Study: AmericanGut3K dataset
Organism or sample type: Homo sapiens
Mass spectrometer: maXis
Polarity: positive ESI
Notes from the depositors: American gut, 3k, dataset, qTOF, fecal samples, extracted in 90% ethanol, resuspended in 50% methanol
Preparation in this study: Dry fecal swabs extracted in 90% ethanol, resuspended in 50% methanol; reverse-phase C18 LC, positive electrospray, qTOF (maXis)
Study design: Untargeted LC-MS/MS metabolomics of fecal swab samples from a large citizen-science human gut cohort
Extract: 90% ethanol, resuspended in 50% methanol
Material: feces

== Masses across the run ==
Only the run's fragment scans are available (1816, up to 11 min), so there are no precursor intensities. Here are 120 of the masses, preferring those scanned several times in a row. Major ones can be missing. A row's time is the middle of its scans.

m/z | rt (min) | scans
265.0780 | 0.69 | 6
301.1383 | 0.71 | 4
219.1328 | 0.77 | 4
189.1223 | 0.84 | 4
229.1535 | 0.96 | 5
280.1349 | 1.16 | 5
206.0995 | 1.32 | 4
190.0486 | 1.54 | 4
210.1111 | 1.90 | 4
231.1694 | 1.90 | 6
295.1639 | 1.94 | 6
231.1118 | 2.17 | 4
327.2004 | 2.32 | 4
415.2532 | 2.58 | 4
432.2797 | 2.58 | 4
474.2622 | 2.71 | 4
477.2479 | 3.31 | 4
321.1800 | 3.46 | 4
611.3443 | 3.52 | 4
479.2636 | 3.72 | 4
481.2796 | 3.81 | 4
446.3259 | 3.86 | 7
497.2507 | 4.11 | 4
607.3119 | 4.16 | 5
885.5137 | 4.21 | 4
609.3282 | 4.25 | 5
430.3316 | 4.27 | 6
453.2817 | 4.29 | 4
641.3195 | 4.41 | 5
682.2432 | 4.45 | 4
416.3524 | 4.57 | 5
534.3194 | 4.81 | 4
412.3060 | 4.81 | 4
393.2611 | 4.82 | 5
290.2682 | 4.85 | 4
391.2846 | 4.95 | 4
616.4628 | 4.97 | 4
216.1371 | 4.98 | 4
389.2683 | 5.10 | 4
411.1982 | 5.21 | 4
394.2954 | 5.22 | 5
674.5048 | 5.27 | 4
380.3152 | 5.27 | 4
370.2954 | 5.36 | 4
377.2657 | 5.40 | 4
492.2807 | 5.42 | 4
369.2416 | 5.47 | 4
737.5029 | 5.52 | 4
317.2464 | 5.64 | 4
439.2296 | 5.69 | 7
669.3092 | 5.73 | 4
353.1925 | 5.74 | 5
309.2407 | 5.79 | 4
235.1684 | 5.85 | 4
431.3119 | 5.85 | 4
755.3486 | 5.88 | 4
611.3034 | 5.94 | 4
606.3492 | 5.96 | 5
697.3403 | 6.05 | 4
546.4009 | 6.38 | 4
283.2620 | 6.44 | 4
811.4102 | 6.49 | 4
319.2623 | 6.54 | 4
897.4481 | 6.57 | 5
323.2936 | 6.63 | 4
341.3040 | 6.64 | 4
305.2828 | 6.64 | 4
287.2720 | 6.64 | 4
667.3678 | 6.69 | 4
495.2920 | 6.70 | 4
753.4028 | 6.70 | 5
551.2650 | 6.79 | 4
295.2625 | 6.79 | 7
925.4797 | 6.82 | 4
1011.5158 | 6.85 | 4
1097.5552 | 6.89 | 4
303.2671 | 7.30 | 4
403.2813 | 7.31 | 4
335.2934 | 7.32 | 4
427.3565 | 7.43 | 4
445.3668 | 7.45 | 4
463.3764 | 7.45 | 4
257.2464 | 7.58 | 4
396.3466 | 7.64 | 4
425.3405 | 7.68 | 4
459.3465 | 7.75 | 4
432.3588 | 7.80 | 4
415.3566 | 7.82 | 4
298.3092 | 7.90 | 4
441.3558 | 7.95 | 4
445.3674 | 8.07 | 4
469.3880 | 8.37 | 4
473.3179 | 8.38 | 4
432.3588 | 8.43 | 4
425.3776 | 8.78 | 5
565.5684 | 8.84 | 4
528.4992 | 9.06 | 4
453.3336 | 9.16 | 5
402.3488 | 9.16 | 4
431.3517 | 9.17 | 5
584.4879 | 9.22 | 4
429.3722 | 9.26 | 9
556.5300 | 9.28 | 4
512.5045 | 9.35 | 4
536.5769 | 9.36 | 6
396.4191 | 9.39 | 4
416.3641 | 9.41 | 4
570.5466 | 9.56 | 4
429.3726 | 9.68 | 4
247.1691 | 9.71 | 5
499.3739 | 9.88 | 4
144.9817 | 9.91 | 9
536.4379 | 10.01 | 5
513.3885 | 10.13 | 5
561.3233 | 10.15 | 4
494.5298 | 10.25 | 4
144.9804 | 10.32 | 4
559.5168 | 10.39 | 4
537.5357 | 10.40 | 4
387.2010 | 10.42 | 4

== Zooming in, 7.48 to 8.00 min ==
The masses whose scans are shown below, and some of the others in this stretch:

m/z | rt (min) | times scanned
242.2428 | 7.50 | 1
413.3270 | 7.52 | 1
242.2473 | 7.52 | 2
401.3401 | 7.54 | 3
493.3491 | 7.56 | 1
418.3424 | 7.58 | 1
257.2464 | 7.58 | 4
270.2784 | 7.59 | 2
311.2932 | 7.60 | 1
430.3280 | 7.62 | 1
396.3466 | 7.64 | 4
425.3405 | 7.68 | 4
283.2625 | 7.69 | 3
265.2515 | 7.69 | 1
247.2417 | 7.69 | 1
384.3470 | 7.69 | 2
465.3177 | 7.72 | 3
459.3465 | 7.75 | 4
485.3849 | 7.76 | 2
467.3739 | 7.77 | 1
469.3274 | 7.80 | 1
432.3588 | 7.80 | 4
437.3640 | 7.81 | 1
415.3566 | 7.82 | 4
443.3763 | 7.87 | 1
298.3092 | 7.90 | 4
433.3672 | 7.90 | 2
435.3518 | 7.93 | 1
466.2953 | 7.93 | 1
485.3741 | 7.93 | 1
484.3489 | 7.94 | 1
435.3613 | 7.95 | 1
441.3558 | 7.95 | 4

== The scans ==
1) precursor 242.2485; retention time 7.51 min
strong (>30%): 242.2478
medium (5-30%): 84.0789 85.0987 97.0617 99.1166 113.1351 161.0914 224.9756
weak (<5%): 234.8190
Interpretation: Ion formula probably C15H32NO+.

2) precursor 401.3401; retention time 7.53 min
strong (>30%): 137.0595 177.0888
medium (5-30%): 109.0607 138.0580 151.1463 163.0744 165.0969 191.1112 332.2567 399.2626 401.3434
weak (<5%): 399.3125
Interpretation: Ion formula C27H45O2+; adduct and structure open. A better scan would help confirm this. Confidence 0.94.
Peak assignments:
137.0595: C8H9O2+
163.0744: C10H11O2+
401.3434: precursor
Candidates for C27H44O2 [M+H]+, with the chance of each:
2,8-dimethyl-2-(4,8,12-trimethyltridecyl)chromen-6-ol, Cc1cc(O)cc2c1OC(C)(CCCC(C)CCCC(C)CCCC(C)C)C=C2, p=0.16
CC(=CCCC(C)CCCC1(C)CCc2cc(O)cc(C)c2O1)CCCC(C)C, p=0.09
CC(=CCCC1(C)CCc2cc(O)cc(C)c2O1)CCCC(C)CCCC(C)C, p=0.06
CC(C)=CCCC(C)CCCC(C)CCCC1(C)CCc2cc(O)cc(C)c2O1, p=0.04
none of these, p=0.65

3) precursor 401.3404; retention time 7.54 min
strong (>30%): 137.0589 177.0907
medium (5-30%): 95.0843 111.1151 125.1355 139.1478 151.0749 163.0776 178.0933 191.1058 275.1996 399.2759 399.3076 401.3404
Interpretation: Ion formula C27H45O2+; adduct and structure open. Confidence 0.99. Likely class: Prenol lipids.
Peak assignments:
95.0843: C7H11+
137.0589: C8H9O2+
139.1478: C10H19+
151.0749: C9H11O2+
177.0907: C11H13O2+
191.1058: C12H15O2+
275.1996: C18H27O2+ (loss of C9H18)
401.3404: precursor

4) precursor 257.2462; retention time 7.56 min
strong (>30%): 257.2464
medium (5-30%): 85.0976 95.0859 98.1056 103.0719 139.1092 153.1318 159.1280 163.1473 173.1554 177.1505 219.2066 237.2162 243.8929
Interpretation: Ion formula probably C16H33O2+. A better scan would help confirm this.

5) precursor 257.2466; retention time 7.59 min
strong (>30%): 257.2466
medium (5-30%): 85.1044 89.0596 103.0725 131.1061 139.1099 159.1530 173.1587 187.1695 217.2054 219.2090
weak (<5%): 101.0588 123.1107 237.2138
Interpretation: Likely formula C16H32O2 ([M+H]+, ion C16H33O2+).

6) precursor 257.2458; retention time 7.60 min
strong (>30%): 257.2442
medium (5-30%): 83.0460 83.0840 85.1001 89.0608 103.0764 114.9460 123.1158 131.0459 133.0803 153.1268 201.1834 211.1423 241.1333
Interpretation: Neutral losses: C4H8 to 201.1834. Low-mass fragments fit 85.1001 C6H13+.

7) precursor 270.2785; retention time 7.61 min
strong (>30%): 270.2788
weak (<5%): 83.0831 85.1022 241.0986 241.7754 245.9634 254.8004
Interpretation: Ion formula probably C17H36NO+.

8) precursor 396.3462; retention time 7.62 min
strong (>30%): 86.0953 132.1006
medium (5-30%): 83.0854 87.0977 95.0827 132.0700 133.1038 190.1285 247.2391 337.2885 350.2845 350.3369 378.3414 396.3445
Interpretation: Likely the lipid FA 18:1 amide of leucine (C24H45NO3, [M+H]+). A better scan would help confirm this. Confidence 0.73.
Peak assignments:
83.0854: C6H11+
86.0953: C5H12N+
132.1006: C6H14NO2+
396.3445: precursor

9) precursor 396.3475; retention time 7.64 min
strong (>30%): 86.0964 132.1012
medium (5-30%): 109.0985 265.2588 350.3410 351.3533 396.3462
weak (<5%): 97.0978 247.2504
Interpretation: Likely formula C24H45NO3 ([M+H]+, ion C24H46NO3+). Confidence 0.95. Likely class: Carboxylic acids and derivatives.
Peak assignments:
86.0964: C5H12N+
132.1012: C6H14NO2+
350.3410: C23H44NO+ (loss of CH2O2)
396.3462: precursor

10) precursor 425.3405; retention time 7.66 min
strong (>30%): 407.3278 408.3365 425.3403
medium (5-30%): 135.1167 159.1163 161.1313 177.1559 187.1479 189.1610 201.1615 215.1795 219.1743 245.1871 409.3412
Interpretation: Ion formula C29H45O2+; adduct and structure open. A better scan would help confirm this. Confidence 0.92.
Peak assignments:
135.1167: C10H15+
159.1163: C12H15+
161.1313: C12H17+
187.1479: C14H19+
215.1795: C16H23+
219.1743: C15H23O+
407.3278: C29H43O+ (loss of H2O)
408.3365: C29H44O+•
425.3403: precursor

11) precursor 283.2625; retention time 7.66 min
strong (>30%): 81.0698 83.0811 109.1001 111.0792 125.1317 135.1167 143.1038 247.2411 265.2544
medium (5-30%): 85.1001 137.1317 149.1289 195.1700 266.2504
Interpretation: Ion formula C18H35O2+; adduct and structure open.

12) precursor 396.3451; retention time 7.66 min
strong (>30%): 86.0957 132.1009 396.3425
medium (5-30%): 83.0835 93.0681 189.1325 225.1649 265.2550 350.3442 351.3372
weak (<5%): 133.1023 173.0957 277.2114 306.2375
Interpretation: A weak lead: FA 18:1 amide of leucine, C24H45NO3, [M+H]+. A better scan would help confirm this. Confidence 0.70.
Peak assignments:
86.0957: C5H12N+
132.1009: C6H14NO2+
173.0957: C12H13O+
396.3425: precursor

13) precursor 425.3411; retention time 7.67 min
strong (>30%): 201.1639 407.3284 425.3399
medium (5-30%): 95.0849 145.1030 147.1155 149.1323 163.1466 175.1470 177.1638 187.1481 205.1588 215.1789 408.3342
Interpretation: Ion formula C29H45O2+; adduct and structure open. Confidence 1.00.
Peak assignments:
95.0849: C7H11+
147.1155: C11H15+
149.1323: C11H17+
175.1470: C13H19+
177.1638: C13H21+
187.1481: C14H19+
201.1639: C15H21+
205.1588: C14H21O+
215.1789: C16H23+
407.3284: C29H43O+ (loss of H2O)
425.3399: precursor

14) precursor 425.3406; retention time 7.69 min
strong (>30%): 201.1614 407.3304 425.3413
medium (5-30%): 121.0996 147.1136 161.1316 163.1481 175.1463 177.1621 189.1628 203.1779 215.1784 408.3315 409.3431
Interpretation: Ion formula C29H45O2+; adduct and structure open.

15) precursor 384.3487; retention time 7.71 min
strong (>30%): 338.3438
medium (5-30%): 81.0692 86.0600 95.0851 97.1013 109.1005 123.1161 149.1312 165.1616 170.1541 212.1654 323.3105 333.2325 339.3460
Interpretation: Ion formula probably C23H46NO3+. Confidence 0.84.
Peak assignments:
81.0692: C6H9+
86.0600: C4H8NO+
95.0851: C7H11+
97.1013: C7H13+
109.1005: C8H13+
123.1161: C9H15+
149.1312: C11H17+
170.1541: C10H20NO+
212.1654: C12H22NO2+ (loss of C11H24O)

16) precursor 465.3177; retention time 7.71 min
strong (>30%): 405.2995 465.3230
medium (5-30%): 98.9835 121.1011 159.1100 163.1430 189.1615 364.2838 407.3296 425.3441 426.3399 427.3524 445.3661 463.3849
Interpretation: Low-mass fragments fit 163.1430 C7H19N2O2+, 121.1011 C9H13+.

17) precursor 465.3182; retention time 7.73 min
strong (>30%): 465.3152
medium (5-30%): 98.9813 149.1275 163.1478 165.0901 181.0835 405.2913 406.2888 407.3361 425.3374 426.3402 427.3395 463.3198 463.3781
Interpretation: Low-mass fragments fit 163.1478 C12H19+, 149.1275 C6H17N2O2+.

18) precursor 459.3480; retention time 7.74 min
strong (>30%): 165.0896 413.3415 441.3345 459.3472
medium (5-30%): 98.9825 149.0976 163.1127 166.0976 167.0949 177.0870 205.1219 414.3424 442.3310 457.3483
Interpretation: Ion formula C29H47O4+; adduct and structure open.

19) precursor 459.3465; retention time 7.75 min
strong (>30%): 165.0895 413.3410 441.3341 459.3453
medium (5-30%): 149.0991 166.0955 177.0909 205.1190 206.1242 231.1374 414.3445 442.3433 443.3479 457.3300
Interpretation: Ion formula C29H47O4+; adduct and structure open. A better scan would help confirm this.

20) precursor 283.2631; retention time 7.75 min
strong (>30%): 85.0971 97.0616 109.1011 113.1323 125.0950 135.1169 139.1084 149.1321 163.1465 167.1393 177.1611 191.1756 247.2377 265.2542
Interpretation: Ion formula C18H35O2+; adduct and structure open. Some main peaks are unassigned, so the spectrum may be mixed.

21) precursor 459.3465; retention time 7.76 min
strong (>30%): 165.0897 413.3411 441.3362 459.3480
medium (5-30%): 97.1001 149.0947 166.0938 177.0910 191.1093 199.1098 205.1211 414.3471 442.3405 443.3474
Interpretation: Ion formula C29H47O4+; adduct and structure open. Confidence 0.99.
Peak assignments:
97.1001: C7H13+
165.0897: C10H13O2+
177.0910: C11H13O2+
205.1211: C13H17O2+
413.3411: C28H45O2+ (loss of CH2O2)
441.3362: C29H45O3+ (loss of H2O)
459.3480: precursor

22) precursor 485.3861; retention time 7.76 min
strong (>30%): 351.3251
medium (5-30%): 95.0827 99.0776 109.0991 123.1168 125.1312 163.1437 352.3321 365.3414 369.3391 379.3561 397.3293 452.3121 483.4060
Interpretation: Ion formula probably C28H53O6+. A better scan would help confirm this. Confidence 0.50.
Peak assignments:
123.1168: C9H15+
125.1312: C9H17+
351.3251: C23H43O2+ (loss of C5H10O4)
365.3414: C24H45O2+ (loss of C4H8O4)
379.3561: C25H47O2+ (loss of C3H6O4)
397.3293: C24H45O4+ (loss of C4H8O2)

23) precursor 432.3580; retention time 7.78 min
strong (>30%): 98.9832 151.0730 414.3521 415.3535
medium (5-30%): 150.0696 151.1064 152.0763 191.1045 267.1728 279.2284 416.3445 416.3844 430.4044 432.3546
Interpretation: Ion formula probably C26H46N3O2+. A better scan would help confirm this.

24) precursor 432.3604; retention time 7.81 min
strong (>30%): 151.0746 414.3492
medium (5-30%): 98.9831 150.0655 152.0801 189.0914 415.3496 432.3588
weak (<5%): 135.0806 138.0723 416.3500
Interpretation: Ion formula probably C26H46N3O2+. A better scan would help confirm this. Confidence 0.70.
Peak assignments:
135.0806: C9H11O+
150.0655: C7H8N3O+
151.0746: C9H11O2+
189.0914: C12H13O2+
414.3492: C26H44N3O+ (loss of H2O)
432.3588: precursor

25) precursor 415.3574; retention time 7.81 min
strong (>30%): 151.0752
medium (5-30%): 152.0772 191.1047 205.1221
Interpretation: Ion formula probably C28H47O2+. A better scan would help confirm this. Confidence 0.83.
Peak assignments:
151.0752: C9H11O2+
205.1221: C13H17O2+

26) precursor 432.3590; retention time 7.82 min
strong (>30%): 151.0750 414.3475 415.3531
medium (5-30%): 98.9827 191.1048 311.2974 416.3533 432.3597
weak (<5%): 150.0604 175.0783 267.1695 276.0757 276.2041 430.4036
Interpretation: Ion formula probably C26H46N3O2+. Confidence 0.63.
Peak assignments:
151.0750: C9H11O2+
414.3475: C26H44N3O+ (loss of H2O)
432.3597: precursor

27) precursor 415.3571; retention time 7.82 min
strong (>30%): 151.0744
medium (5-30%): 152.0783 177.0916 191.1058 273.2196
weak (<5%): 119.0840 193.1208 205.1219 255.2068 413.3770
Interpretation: Ion formula probably C28H47O2+. A better scan would help confirm this. Confidence 0.83.
Peak assignments:
151.0744: C9H11O2+
177.0916: C11H13O2+
191.1058: C12H15O2+
193.1208: C12H17O2+
205.1219: C13H17O2+
273.2196: C19H29O+ (loss of C9H18O)

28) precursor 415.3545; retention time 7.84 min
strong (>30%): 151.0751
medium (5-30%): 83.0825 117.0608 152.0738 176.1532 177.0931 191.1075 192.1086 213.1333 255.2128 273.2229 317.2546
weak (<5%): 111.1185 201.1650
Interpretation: Ion formula probably C28H47O2+. A better scan would help confirm this. Confidence 0.82.
Peak assignments:
151.0751: C9H11O2+

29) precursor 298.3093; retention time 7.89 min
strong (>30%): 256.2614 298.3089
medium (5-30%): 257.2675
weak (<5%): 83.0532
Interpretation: Likely formula C19H39NO ([M+H]+, ion C19H40NO+). A better scan would help confirm this. Confidence 0.83.
Peak assignments:
256.2614: C16H34NO+ (loss of C3H6)
298.3089: precursor
Candidates for C19H39NO [M+H]+, with the chance of each:
Hexadecanoic acid propylamide, CCCCCCCCCCCCCCCC(=O)NCCC, p=0.24
Palmitoylisopropylamide, CCCCCCCCCCCCCCCC(=O)NC(C)C, p=0.05
none of these, p=0.71

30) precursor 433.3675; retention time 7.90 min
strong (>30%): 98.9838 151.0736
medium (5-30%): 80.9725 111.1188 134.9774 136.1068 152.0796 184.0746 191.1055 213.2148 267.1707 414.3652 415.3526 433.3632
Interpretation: Ion formula probably C28H49O3+. A better scan would help confirm this. Some main peaks are unassigned, so the spectrum may be mixed.

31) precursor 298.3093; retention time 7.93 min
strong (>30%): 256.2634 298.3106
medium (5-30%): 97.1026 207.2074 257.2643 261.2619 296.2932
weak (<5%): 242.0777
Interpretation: Likely formula C19H39NO ([M+H]+, ion C19H40NO+). A better scan would help confirm this. Confidence 0.83.
Peak assignments:
256.2634: C16H34NO+ (loss of C3H6)
298.3106: precursor
Candidates for C19H39NO [M+H]+, with the chance of each:
Hexadecanoic acid propylamide, CCCCCCCCCCCCCCCC(=O)NCCC, p=0.24
Palmitoylisopropylamide, CCCCCCCCCCCCCCCC(=O)NC(C)C, p=0.05
none of these, p=0.71

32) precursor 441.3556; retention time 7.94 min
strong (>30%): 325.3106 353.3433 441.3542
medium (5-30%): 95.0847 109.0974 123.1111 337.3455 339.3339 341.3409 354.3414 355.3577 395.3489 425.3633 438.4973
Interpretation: Ion formula probably C26H49O5+. A better scan would help confirm this. Confidence 0.71.
Peak assignments:
95.0847: C7H11+
325.3106: C21H41O2+ (loss of C5H8O3)
337.3455: C23H45O+ (loss of C3H4O4)
341.3409: C22H45O2+ (loss of C4H4O3)
355.3577: C23H47O2+ (loss of C3H2O3)
395.3489: C25H47O3+ (loss of CH2O2)
441.3542: precursor
Candidates for C26H48O5 [M+H]+, with the chance of each:
2-[2-(2-methylprop-2-enoyloxy)ethoxy]ethyl octadecanoate, C=C(C)C(=O)OCCOCCOC(=O)CCCCCCCCCCCCCCCCC, p=0.13
none of these, p=0.87

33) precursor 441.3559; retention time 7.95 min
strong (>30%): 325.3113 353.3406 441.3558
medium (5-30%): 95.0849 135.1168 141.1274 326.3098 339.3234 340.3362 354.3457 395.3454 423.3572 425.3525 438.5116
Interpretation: Ion formula probably C26H49O5+. A better scan would help confirm this. Confidence 0.77.
Peak assignments:
95.0849: C7H11+
135.1168: C10H15+
141.1274: C9H17O+
325.3113: C21H41O2+ (loss of C5H8O3)
339.3234: C22H43O2+ (loss of C4H6O3)
353.3406: C23H45O2+ (loss of C3H4O3)
441.3558: precursor
Candidates for C26H48O5 [M+H]+, with the chance of each:
2-[2-(2-methylprop-2-enoyloxy)ethoxy]ethyl octadecanoate, C=C(C)C(=O)OCCOCCOC(=O)CCCCCCCCCCCCCCCCC, p=0.13
none of these, p=0.87

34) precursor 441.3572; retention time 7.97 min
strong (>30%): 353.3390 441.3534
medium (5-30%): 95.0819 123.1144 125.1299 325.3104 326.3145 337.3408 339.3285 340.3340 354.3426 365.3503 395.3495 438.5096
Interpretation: Ion formula probably C26H49O5+. A better scan would help confirm this. Confidence 0.79.
Peak assignments:
325.3104: C21H41O2+ (loss of C5H8O3)
353.3390: C23H45O2+ (loss of C3H4O3)
395.3495: C25H47O3+ (loss of CH2O2)
Candidates for C26H48O5 [M+H]+, with the chance of each:
2-[2-(2-methylprop-2-enoyloxy)ethoxy]ethyl octadecanoate, C=C(C)C(=O)OCCOCCOC(=O)CCCCCCCCCCCCCCCCC, p=0.13
none of these, p=0.87

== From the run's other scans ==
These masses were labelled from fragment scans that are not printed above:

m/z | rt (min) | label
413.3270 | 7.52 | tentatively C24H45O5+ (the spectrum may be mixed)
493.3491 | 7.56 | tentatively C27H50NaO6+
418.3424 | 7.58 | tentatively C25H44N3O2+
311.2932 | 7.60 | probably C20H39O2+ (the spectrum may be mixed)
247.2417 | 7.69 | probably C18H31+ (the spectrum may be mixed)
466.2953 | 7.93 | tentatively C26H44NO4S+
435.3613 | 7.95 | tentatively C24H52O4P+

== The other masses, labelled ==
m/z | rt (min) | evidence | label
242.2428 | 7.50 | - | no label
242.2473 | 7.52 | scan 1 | tentatively C15H32NO+
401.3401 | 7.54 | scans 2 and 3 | probably C27H45O2+
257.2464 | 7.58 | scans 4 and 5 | probably C16H32O2 [M+H]+
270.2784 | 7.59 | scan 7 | tentatively C17H36NO+
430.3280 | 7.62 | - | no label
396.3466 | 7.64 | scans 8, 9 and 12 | likely FA 18:1 amide of leucine, C24H45NO3 [M+H]+
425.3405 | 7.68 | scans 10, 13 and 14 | probably C29H45O2+
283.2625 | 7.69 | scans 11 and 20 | probably C18H35O2+
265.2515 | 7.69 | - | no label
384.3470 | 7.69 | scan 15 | tentatively C23H46NO3+
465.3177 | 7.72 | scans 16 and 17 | no label
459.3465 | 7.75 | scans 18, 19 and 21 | probably C29H47O4+
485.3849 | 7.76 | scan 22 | tentatively C28H53O6+
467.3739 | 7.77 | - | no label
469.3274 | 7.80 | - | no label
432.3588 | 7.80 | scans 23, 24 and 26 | tentatively C26H46N3O2+
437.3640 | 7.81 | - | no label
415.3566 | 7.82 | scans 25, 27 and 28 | tentatively C28H47O2+
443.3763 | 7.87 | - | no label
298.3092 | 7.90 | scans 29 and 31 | probably C19H39NO [M+H]+
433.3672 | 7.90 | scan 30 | tentatively C28H49O3+ (the spectrum may be mixed)
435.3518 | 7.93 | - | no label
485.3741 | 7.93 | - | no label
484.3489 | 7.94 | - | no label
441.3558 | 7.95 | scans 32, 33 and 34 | tentatively C26H49O5+